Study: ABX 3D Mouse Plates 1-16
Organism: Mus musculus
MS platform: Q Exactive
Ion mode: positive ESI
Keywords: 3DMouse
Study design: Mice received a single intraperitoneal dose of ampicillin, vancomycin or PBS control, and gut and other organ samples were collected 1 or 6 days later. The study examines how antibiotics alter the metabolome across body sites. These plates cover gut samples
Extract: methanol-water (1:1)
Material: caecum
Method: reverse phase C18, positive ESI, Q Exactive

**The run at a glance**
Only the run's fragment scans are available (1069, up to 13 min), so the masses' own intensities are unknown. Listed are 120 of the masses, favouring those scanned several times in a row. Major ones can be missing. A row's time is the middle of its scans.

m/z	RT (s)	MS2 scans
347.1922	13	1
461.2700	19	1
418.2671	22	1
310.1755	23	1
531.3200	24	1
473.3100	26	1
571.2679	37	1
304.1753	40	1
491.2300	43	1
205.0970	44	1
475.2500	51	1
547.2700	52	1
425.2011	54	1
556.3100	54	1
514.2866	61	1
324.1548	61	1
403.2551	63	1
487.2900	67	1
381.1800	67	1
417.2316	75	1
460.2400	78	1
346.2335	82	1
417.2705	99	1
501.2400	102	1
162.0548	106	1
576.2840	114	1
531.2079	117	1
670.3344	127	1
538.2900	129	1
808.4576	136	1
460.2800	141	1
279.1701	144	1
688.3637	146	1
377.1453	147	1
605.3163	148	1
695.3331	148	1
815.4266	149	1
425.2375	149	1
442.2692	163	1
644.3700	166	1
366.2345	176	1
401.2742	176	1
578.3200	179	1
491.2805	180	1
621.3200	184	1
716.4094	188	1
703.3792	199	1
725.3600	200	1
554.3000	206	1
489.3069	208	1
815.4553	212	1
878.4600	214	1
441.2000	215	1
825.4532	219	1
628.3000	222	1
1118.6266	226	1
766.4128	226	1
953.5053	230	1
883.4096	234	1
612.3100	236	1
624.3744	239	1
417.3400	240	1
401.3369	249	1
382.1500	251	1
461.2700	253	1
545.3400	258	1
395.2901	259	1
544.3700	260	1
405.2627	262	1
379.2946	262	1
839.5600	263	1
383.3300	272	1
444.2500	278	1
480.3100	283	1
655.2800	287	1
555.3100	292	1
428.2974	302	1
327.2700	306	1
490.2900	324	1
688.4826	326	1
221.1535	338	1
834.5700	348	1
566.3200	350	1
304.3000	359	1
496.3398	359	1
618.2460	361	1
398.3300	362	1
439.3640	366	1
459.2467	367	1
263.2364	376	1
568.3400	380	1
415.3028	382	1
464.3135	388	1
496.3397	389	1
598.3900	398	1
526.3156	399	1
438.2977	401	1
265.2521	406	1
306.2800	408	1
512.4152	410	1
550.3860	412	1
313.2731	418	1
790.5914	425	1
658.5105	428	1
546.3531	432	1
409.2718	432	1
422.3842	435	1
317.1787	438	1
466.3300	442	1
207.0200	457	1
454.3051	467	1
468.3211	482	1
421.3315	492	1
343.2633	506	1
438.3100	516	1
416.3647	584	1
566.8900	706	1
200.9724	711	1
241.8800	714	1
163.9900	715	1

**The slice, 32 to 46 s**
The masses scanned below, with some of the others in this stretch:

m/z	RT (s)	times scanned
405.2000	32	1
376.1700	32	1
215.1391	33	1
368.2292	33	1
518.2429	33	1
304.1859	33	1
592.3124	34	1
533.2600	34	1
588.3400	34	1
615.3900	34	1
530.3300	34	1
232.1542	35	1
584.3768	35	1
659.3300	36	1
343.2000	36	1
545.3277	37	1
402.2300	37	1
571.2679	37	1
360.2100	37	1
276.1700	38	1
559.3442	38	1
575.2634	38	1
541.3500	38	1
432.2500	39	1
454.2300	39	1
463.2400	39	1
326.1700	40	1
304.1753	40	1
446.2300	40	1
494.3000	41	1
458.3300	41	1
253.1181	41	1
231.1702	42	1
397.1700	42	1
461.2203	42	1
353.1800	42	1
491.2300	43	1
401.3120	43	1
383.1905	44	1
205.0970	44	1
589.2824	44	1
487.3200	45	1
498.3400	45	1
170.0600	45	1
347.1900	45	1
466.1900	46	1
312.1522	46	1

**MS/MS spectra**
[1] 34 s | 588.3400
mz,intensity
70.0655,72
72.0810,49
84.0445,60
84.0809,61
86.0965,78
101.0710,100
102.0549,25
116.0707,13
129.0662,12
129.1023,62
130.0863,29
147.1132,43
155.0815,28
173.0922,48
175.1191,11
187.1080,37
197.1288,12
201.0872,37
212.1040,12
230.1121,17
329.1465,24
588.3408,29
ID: By mass alone: 173.0922 C7H13N2O3+, 155.0815 C7H11N2O2+, 147.1132 C6H15N2O2+, 130.0863 C6H12NO2+, 129.0662 C5H9N2O2+, 116.0707 C5H10NO2+, 102.0549 C4H8NO2+, 101.0710 C4H9N2O+, 86.0965 C5H12N+, 84.0809 C5H10N+, 84.0445 C4H6NO+, 72.0810 C4H10N+, 70.0655 C4H8N+.

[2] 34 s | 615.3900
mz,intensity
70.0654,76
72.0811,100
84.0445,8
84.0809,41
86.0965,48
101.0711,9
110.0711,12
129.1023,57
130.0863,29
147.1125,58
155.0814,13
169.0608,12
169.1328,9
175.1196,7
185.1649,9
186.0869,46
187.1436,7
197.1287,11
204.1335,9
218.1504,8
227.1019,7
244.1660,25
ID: By mass alone: 169.0608 C7H9N2O3+, 147.1125 C6H15N2O2+, 130.0863 C6H12NO2+, 110.0711 C5H8N3+, 101.0711 C4H9N2O+, 86.0965 C5H12N+, 84.0809 C5H10N+, 84.0445 C4H6NO+, 72.0811 C4H10N+, 70.0654 C4H8N+.

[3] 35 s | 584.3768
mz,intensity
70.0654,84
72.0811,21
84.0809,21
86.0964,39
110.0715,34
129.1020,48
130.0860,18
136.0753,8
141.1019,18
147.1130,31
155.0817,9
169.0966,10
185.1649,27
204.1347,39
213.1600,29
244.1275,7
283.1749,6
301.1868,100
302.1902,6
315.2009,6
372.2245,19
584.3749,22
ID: C27H50N7O7+; most likely C27H49N7O7 as [M+H]+. No structure assigned. Likely class: Polypeptides.
Peak formulas, by exact mass:
- m/z 70.0654 C4H8N+
- m/z 72.0811 C4H10N+
- m/z 84.0809 C5H10N+
- m/z 86.0964 C5H12N+
- m/z 110.0715 C5H8N3+
- m/z 130.0860 C6H12NO2+
- m/z 136.0753 C8H10NO+
- m/z 141.1019 C7H13N2O+
- m/z 147.1130 C6H15N2O2+
- m/z 155.0817 C7H11N2O2+
- m/z 169.0966 C8H13N2O2+
- m/z 185.1649 C10H21N2O+
- m/z 204.1347 C8H18N3O3+
- m/z 213.1600 C11H21N2O2+
- m/z 283.1749 C12H27O7+
- m/z 301.1868 C13H25N4O4+
- m/z 372.2245 C16H30N5O5+
- m/z 584.3749 C27H50N7O7+ (precursor)

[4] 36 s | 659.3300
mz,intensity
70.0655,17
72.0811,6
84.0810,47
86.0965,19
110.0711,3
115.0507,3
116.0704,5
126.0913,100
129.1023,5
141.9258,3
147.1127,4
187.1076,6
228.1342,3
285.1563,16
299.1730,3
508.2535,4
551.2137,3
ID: By mass alone: 86.0965 C5H12N+, 84.0810 C5H10N+, 72.0811 C4H10N+, 70.0655 C4H8N+. Formula candidates: C36H48N2NaO8+ 0.13.

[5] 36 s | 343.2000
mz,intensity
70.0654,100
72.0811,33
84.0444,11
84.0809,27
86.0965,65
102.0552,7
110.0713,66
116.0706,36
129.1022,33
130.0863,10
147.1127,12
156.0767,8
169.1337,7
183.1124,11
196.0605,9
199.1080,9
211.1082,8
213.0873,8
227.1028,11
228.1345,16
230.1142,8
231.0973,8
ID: By mass alone: 169.1337 C9H17N2O+, 147.1127 C6H15N2O2+, 130.0863 C6H12NO2+, 116.0706 C5H10NO2+, 110.0713 C5H8N3+, 102.0552 C4H8NO2+, 86.0965 C5H12N+, 84.0809 C5H10N+, 84.0444 C4H6NO+, 72.0811 C4H10N+, 70.0654 C4H8N+.

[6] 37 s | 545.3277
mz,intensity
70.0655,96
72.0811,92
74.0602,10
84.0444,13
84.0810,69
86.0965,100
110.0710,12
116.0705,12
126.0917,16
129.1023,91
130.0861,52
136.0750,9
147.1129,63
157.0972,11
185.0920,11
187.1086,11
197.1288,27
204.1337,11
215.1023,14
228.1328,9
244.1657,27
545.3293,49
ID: C24H45N6O8+; most likely C24H44N6O8 as [M+H]+. No structure assigned.
Peak formulas, by exact mass:
- m/z 70.0655 C4H8N+
- m/z 72.0811 C4H10N+
- m/z 74.0602 C3H8NO+
- m/z 84.0444 C4H6NO+
- m/z 84.0810 C5H10N+
- m/z 86.0965 C5H12N+
- m/z 110.0710 C5H8N3+
- m/z 116.0705 C5H10NO2+
- m/z 126.0917 C7H12NO+
- m/z 130.0861 C6H12NO2+
- m/z 136.0750 C8H10NO+
- m/z 147.1129 C6H15N2O2+
- m/z 157.0972 C7H13N2O2+
- m/z 185.0920 C8H13N2O3+
- m/z 187.1086 C8H15N2O3+
- m/z 197.1288 C10H17N2O2+
- m/z 204.1337 C8H18N3O3+
- m/z 215.1023 C9H15N2O4+
- m/z 244.1657 C11H22N3O3+
- m/z 545.3293 C24H45N6O8+ (precursor)

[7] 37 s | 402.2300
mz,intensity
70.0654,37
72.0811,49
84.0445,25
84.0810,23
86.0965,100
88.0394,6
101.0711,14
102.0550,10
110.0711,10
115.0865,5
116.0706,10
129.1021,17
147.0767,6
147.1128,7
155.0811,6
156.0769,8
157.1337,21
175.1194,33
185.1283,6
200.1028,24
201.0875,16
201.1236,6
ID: By mass alone: 157.1337 C8H17N2O+, 156.0769 C6H10N3O2+, 147.1128 C6H15N2O2+, 147.0767 C5H11N2O3+, 116.0706 C5H10NO2+, 115.0865 C5H11N2O+, 110.0711 C5H8N3+, 102.0550 C4H8NO2+, 101.0711 C4H9N2O+, 88.0394 C3H6NO2+, 86.0965 C5H12N+, 84.0810 C5H10N+, 84.0445 C4H6NO+, 72.0811 C4H10N+, 70.0654 C4H8N+.

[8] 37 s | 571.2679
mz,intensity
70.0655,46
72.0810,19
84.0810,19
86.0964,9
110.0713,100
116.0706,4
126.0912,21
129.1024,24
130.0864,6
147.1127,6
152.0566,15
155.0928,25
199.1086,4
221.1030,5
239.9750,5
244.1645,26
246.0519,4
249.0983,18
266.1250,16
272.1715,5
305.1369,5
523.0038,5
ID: [M+H]+ of C23H38N8O7S; probably CSCCC(NC(=O)C(NC(=O)CNC(=O)C(CCC(N)=O)NC(=O)C(N)Cc1cnc[nH]1)C(C)C)C(=O)O or a near isomer.
Peak formulas, by exact mass:
- m/z 70.0655 C4H8N+
- m/z 72.0810 C4H10N+
- m/z 84.0810 C5H10N+
- m/z 86.0964 C5H12N+
- m/z 110.0713 C5H8N3+
- m/z 116.0706 C5H10NO2+
- m/z 126.0912 C7H12NO+
- m/z 130.0864 C6H12NO2+
- m/z 147.1127 C6H15N2O2+
- m/z 152.0566 C5H6N5O+
- m/z 155.0928 C6H11N4O+
- m/z 249.0983 C11H13N4O3+
- m/z 266.1250 C11H16N5O3+
- m/z 272.1715 C11H22N5O3+

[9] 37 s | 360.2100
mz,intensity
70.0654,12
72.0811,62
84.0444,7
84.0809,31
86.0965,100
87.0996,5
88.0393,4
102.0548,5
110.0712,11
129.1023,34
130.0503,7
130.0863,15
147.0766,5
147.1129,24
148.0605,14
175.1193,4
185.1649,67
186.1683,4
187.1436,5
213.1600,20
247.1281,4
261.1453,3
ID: By mass alone: 147.1129 C6H15N2O2+, 147.0766 C5H11N2O3+, 130.0863 C6H12NO2+, 130.0503 C5H8NO3+, 110.0712 C5H8N3+, 86.0965 C5H12N+, 84.0809 C5H10N+, 84.0444 C4H6NO+, 72.0811 C4H10N+, 70.0654 C4H8N+.

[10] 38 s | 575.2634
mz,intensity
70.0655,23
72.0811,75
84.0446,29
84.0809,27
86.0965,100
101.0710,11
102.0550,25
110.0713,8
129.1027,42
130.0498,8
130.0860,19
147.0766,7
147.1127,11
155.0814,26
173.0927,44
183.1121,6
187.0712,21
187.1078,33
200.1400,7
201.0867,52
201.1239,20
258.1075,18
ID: C23H39N6O11+; most likely C23H38N6O11 as [M+H]+. No structure assigned. This scan alone may not settle the call.
Peak formulas, by exact mass:
- m/z 70.0655 C4H8N+
- m/z 72.0811 C4H10N+
- m/z 84.0446 C4H6NO+
- m/z 84.0809 C5H10N+
- m/z 86.0965 C5H12N+
- m/z 101.0710 C4H9N2O+
- m/z 102.0550 C4H8NO2+
- m/z 110.0713 C5H8N3+
- m/z 130.0498 C5H8NO3+
- m/z 130.0860 C6H12NO2+
- m/z 147.0766 C5H11N2O3+
- m/z 147.1127 C6H15N2O2+
- m/z 155.0814 C7H11N2O2+
- m/z 173.0927 C7H13N2O3+
- m/z 183.1121 C9H15N2O2+
- m/z 187.0712 C7H11N2O4+
- m/z 187.1078 C8H15N2O3+
- m/z 200.1400 C9H18N3O2+
- m/z 201.0867 C8H13N2O4+
- m/z 201.1239 C9H17N2O3+

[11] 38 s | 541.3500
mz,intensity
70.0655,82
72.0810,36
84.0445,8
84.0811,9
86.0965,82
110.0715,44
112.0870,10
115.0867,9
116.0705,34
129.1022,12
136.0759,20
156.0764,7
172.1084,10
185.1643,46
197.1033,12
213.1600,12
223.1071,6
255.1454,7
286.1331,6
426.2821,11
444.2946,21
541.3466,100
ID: By mass alone: 156.0764 C6H10N3O2+, 136.0759 C8H10NO+, 116.0705 C5H10NO2+, 115.0867 C5H11N2O+, 112.0870 C5H10N3+, 86.0965 C5H12N+, 84.0811 C5H10N+, 84.0445 C4H6NO+, 72.0810 C4H10N+, 70.0655 C4H8N+.

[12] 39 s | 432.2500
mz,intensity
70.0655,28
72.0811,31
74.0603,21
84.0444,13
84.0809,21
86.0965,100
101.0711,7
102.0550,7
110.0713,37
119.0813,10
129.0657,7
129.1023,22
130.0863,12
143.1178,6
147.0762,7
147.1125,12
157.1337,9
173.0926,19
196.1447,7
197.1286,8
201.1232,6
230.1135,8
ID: By mass alone: 157.1337 C8H17N2O+, 147.1125 C6H15N2O2+, 147.0762 C5H11N2O3+, 130.0863 C6H12NO2+, 129.0657 C5H9N2O2+, 119.0813 C4H11N2O2+, 110.0713 C5H8N3+, 102.0550 C4H8NO2+, 101.0711 C4H9N2O+, 86.0965 C5H12N+, 84.0809 C5H10N+, 84.0444 C4H6NO+, 74.0603 C3H8NO+, 72.0811 C4H10N+, 70.0655 C4H8N+. Formula candidates: C23H34N3O5+ 0.29.

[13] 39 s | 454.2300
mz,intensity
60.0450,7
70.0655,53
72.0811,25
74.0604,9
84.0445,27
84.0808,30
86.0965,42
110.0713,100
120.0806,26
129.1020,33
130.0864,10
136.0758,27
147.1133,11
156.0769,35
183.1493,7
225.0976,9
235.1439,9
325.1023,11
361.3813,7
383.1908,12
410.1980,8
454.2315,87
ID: By mass alone: 156.0769 C6H10N3O2+, 136.0758 C8H10NO+, 130.0864 C6H12NO2+, 120.0806 C8H10N+, 110.0713 C5H8N3+, 86.0965 C5H12N+, 84.0808 C5H10N+, 84.0445 C4H6NO+, 74.0604 C3H8NO+, 72.0811 C4H10N+, 70.0655 C4H8N+, 60.0450 C2H6NO+.

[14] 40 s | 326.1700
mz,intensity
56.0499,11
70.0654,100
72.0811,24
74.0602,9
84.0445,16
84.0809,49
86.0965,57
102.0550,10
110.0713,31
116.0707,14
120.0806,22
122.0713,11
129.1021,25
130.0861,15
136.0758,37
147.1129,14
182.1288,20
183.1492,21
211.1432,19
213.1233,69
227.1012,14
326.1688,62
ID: C13H25N3NaO5+; most likely C13H25N3O5 as [M+Na]+. No structure assigned.
Peak formulas, by exact mass:
- m/z 56.0499 C3H6N+
- m/z 70.0654 C4H8N+
- m/z 72.0811 C4H10N+
- m/z 74.0602 C3H8NO+
- m/z 84.0445 C4H6NO+
- m/z 84.0809 C5H10N+
- m/z 86.0965 C5H12N+
- m/z 102.0550 C4H8NO2+
- m/z 110.0713 C5H8N3+
- m/z 116.0707 C5H10NO2+
- m/z 120.0806 C8H10N+
- m/z 122.0713 C6H8N3+
- m/z 130.0861 C6H12NO2+
- m/z 136.0758 C8H10NO+
- m/z 147.1129 C6H15N2O2+
- m/z 182.1288 C9H16N3O+
- m/z 183.1492 C10H19N2O+
- m/z 211.1432 C11H19N2O2+
- m/z 213.1233 C10H17N2O3+
- m/z 227.1012 C8H16N2NaO4+
- m/z 326.1688 C13H25N3NaO5+ (precursor)

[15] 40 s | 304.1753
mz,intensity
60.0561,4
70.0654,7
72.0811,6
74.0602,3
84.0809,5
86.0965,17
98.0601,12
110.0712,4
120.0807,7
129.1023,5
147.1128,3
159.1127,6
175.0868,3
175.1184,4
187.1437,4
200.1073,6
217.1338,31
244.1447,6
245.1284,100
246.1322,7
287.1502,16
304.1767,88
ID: [M+H]+ of C15H21N5O2; probably N=C(N)NCCCC1NC(=O)C(Cc2ccccc2)NC1=O or a near isomer. Likely class: Carboxylic acids and derivatives.
Peak formulas, by exact mass:
- m/z 70.0654 C4H8N+
- m/z 72.0811 C4H10N+
- m/z 84.0809 C5H10N+
- m/z 86.0965 C5H12N+
- m/z 98.0601 C5H8NO+
- m/z 110.0712 C5H8N3+
- m/z 120.0807 C8H10N+
- m/z 159.1127 C7H15N2O2+
- m/z 200.1073 C13H14NO+
- m/z 217.1338 C13H17N2O+
- m/z 244.1447 C14H18N3O+
- m/z 245.1284 C14H17N2O2+
- m/z 287.1502 C15H19N4O2+
- m/z 304.1767 C15H22N5O2+ (precursor)

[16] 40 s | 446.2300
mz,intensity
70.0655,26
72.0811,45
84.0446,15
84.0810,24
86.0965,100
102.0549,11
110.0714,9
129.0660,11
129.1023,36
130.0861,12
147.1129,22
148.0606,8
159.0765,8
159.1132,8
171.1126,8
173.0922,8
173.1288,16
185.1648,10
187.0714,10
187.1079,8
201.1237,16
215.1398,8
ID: By mass alone: 173.1288 C8H17N2O2+, 173.0922 C7H13N2O3+, 159.1132 C7H15N2O2+, 159.0765 C6H11N2O3+, 147.1129 C6H15N2O2+, 129.0660 C5H9N2O2+, 110.0714 C5H8N3+, 102.0549 C4H8NO2+, 86.0965 C5H12N+, 84.0810 C5H10N+, 84.0446 C4H6NO+, 72.0811 C4H10N+, 70.0655 C4H8N+.

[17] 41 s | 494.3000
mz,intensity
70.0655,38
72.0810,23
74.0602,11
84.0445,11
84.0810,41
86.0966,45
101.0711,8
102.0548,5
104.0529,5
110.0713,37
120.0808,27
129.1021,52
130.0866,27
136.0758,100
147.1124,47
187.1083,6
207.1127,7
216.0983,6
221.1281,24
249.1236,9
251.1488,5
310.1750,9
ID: By mass alone: 147.1124 C6H15N2O2+, 136.0758 C8H10NO+, 130.0866 C6H12NO2+, 120.0808 C8H10N+, 110.0713 C5H8N3+, 102.0548 C4H8NO2+, 101.0711 C4H9N2O+, 86.0966 C5H12N+, 84.0810 C5H10N+, 84.0445 C4H6NO+, 74.0602 C3H8NO+, 72.0810 C4H10N+, 70.0655 C4H8N+. Formula candidates: C29H40N3O4+ 0.23.

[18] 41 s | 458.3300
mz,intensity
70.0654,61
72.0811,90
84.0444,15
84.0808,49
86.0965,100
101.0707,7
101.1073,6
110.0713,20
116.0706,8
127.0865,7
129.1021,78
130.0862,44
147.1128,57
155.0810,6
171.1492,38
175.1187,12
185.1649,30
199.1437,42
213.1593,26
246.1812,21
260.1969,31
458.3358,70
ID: By mass alone: 147.1128 C6H15N2O2+, 130.0862 C6H12NO2+, 127.0865 C6H11N2O+, 116.0706 C5H10NO2+, 110.0713 C5H8N3+, 101.1073 C5H13N2+, 101.0707 C4H9N2O+, 86.0965 C5H12N+, 84.0808 C5H10N+, 84.0444 C4H6NO+, 72.0811 C4H10N+, 70.0654 C4H8N+.

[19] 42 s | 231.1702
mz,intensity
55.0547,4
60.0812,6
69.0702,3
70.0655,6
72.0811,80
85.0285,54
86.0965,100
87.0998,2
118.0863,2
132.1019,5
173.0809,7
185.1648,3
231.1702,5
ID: [M+H]+ of C11H22N2O3; a weak lead is ValylIsoleucine, CCC(C)C(NC(=O)C(N)C(C)C)C(=O)O or something close to it. Likely class: Carboxylic acids and derivatives.
Peak formulas, by exact mass:
- m/z 55.0547 C4H7+
- m/z 60.0812 C3H10N+
- m/z 70.0655 C4H8N+
- m/z 72.0811 C4H10N+
- m/z 85.0285 C4H5O2+
- m/z 86.0965 C5H12N+
- m/z 132.1019 C6H14NO2+
- m/z 231.1702 C11H23N2O3+ (precursor)

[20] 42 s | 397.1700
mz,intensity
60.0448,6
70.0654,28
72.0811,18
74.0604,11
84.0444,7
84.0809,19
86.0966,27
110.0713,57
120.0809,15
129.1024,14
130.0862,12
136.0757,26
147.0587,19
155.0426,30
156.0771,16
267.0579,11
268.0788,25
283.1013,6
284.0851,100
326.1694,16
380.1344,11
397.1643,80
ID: By mass alone: 136.0757 C8H10NO+, 120.0809 C8H10N+, 110.0713 C5H8N3+, 86.0966 C5H12N+, 84.0809 C5H10N+, 84.0444 C4H6NO+, 74.0604 C3H8NO+, 72.0811 C4H10N+, 70.0654 C4H8N+, 60.0448 C2H6NO+.

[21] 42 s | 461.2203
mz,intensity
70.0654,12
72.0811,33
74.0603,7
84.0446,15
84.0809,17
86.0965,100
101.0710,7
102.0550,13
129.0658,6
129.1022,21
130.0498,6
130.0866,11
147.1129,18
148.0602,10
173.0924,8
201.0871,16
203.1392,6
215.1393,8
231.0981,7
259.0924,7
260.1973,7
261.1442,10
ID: By mass alone: 173.0924 C7H13N2O3+, 147.1129 C6H15N2O2+, 130.0866 C6H12NO2+, 130.0498 C5H8NO3+, 129.0658 C5H9N2O2+, 102.0550 C4H8NO2+, 101.0710 C4H9N2O+, 86.0965 C5H12N+, 84.0809 C5H10N+, 84.0446 C4H6NO+, 74.0603 C3H8NO+, 72.0811 C4H10N+, 70.0654 C4H8N+.

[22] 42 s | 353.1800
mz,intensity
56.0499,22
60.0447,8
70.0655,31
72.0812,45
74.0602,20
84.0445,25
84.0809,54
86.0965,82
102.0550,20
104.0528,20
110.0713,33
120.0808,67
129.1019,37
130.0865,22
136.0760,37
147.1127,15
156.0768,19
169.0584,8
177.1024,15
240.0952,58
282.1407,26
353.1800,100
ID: Ion formula probably C14H26N4NaO5+. Another ion of the same compound would help confirm this.
Peak formulas, by exact mass:
- m/z 56.0499 C3H6N+
- m/z 60.0447 C2H6NO+
- m/z 70.0655 C4H8N+
- m/z 72.0812 C4H10N+
- m/z 74.0602 C3H8NO+
- m/z 84.0445 C4H6NO+
- m/z 84.0809 C5H10N+
- m/z 86.0965 C5H12N+
- m/z 102.0550 C4H8NO2+
- m/z 110.0713 C5H8N3+
- m/z 120.0808 C8H10N+
- m/z 130.0865 C6H12NO2+
- m/z 136.0760 C8H10NO+
- m/z 147.1127 C6H15N2O2+
- m/z 156.0768 C6H10N3O2+
- m/z 169.0584 C5H10N2NaO3+
- m/z 177.1024 C10H13N2O+
- m/z 240.0952 C8H15N3NaO4+
- m/z 353.1800 C14H26N4NaO5+ (precursor)

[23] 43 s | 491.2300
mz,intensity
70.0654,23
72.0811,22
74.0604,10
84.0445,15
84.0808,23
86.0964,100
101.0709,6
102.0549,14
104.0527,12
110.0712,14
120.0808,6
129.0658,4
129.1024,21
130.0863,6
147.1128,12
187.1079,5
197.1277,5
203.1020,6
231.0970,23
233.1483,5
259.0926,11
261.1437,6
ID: Ion formula probably C19H35N6O7S+. This scan alone may not settle the call.
Peak formulas, by exact mass:
- m/z 70.0654 C4H8N+
- m/z 72.0811 C4H10N+
- m/z 74.0604 C3H8NO+
- m/z 84.0445 C4H6NO+
- m/z 84.0808 C5H10N+
- m/z 86.0964 C5H12N+
- m/z 101.0709 C4H9N2O+
- m/z 102.0549 C4H8NO2+
- m/z 104.0527 C4H10NS+
- m/z 110.0712 C5H8N3+
- m/z 120.0808 C8H10N+
- m/z 129.0658 C5H9N2O2+
- m/z 130.0863 C6H12NO2+
- m/z 147.1128 C6H15N2O2+
- m/z 187.1079 C8H15N2O3+
- m/z 197.1277 C10H17N2O2+
- m/z 203.1020 C8H15N2O4+
- m/z 231.0970 C9H15N2O5+
- m/z 259.0926 C10H15N2O6+
- m/z 261.1437 C11H21N2O5+

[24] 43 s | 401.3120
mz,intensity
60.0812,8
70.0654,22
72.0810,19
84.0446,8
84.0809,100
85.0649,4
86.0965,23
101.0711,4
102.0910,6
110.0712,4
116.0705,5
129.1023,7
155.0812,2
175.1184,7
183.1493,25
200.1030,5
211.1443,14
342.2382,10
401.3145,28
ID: Ion formula probably C20H41N4O4+.
Peak formulas, by exact mass:
- m/z 60.0812 C3H10N+
- m/z 70.0654 C4H8N+
- m/z 72.0810 C4H10N+
- m/z 84.0446 C4H6NO+
- m/z 84.0809 C5H10N+
- m/z 85.0649 C5H9O+
- m/z 86.0965 C5H12N+
- m/z 102.0910 C5H12NO+
- m/z 116.0705 C5H10NO2+
- m/z 175.1184 C6H15N4O2+
- m/z 183.1493 C10H19N2O+
- m/z 200.1030 C8H14N3O3+
- m/z 211.1443 C11H19N2O2+
- m/z 342.2382 C17H32N3O4+
- m/z 401.3145 C20H41N4O4+ (precursor)

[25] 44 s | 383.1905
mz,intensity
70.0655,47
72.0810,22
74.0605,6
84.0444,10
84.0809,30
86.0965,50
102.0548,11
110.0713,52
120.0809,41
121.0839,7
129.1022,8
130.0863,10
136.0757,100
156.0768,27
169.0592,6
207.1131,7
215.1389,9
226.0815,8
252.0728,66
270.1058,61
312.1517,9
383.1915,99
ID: Ion formula probably C15H28N4NaO6+.
Peak formulas, by exact mass:
- m/z 70.0655 C4H8N+
- m/z 72.0810 C4H10N+
- m/z 74.0605 C3H8NO+
- m/z 84.0444 C4H6NO+
- m/z 84.0809 C5H10N+
- m/z 86.0965 C5H12N+
- m/z 102.0548 C4H8NO2+
- m/z 110.0713 C5H8N3+
- m/z 120.0809 C8H10N+
- m/z 130.0863 C6H12NO2+
- m/z 136.0757 C8H10NO+
- m/z 156.0768 C6H10N3O2+
- m/z 169.0592 C5H10N2NaO3+
- m/z 207.1131 C11H15N2O2+
- m/z 215.1389 C10H19N2O3+
- m/z 226.0815 C9H12N3O4+
- m/z 252.0728 C9H13N2NaO5+•
- m/z 270.1058 C9H17N3NaO5+
- m/z 312.1517 C12H23N3NaO5+
- m/z 383.1915 C15H28N4NaO6+ (precursor)

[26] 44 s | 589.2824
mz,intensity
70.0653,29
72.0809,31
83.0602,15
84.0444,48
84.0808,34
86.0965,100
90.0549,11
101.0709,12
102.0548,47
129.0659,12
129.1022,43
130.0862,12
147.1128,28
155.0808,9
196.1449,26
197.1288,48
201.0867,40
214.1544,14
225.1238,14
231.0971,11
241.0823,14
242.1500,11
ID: C24H41N6O11+; most likely C24H40N6O11 as [M+H]+. No structure assigned.
Peak formulas, by exact mass:
- m/z 70.0653 C4H8N+
- m/z 72.0809 C4H10N+
- m/z 83.0602 C4H7N2+
- m/z 84.0444 C4H6NO+
- m/z 84.0808 C5H10N+
- m/z 86.0965 C5H12N+
- m/z 90.0549 C3H8NO2+
- m/z 101.0709 C4H9N2O+
- m/z 102.0548 C4H8NO2+
- m/z 129.0659 C5H9N2O2+
- m/z 130.0862 C6H12NO2+
- m/z 147.1128 C6H15N2O2+
- m/z 155.0808 C7H11N2O2+
- m/z 196.1449 C10H18N3O+
- m/z 197.1288 C10H17N2O2+
- m/z 201.0867 C8H13N2O4+
- m/z 214.1544 C10H20N3O2+
- m/z 225.1238 C11H17N2O3+
- m/z 231.0971 C9H15N2O5+
- m/z 242.1500 C11H20N3O3+

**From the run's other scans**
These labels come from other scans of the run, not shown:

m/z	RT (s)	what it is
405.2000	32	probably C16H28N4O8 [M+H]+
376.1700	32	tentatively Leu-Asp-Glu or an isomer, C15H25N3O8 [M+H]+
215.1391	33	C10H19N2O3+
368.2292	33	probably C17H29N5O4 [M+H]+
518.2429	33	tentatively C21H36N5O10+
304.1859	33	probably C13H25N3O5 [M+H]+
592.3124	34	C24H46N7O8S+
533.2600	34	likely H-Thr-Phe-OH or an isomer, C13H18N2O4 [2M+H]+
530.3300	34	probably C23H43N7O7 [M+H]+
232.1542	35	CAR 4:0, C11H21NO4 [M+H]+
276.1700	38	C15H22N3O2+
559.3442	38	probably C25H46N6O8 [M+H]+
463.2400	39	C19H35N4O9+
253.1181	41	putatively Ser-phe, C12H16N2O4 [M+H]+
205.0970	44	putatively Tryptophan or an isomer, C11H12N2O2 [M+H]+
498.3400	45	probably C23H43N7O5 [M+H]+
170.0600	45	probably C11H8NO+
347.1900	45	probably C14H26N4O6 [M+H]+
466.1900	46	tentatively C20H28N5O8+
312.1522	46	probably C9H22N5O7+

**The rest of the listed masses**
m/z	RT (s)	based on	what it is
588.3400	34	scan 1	unknown
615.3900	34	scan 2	unknown
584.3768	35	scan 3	probably C27H49N7O7 [M+H]+
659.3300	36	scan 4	unknown
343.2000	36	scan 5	unknown
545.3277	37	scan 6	probably C24H44N6O8 [M+H]+
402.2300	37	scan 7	unknown
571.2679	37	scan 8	likely CSCCC(NC(=O)C(NC(=O)CNC(=O)C(CCC(N)=O)NC(=O)C(N)Cc1cnc[nH]1)C(C)C)C(=O)O or an isomer, C23H38N8O7S [M+H]+
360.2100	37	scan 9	unknown
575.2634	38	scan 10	probably C23H38N6O11 [M+H]+
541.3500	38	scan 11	unknown
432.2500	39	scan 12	unknown
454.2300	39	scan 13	unknown
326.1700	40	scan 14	probably C13H25N3O5 [M+Na]+
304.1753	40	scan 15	likely N=C(N)NCCCC1NC(=O)C(Cc2ccccc2)NC1=O or an isomer, C15H21N5O2 [M+H]+
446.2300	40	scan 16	unknown
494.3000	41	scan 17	unknown
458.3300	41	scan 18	unknown
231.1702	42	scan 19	tentatively ValylIsoleucine or an isomer, C11H22N2O3 [M+H]+
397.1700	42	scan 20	unknown
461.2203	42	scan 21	unknown
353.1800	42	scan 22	tentatively C14H26N4NaO5+
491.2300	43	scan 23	tentatively C19H35N6O7S+
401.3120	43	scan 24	tentatively C20H41N4O4+
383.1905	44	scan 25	tentatively C15H28N4NaO6+
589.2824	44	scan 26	probably C24H40N6O11 [M+H]+
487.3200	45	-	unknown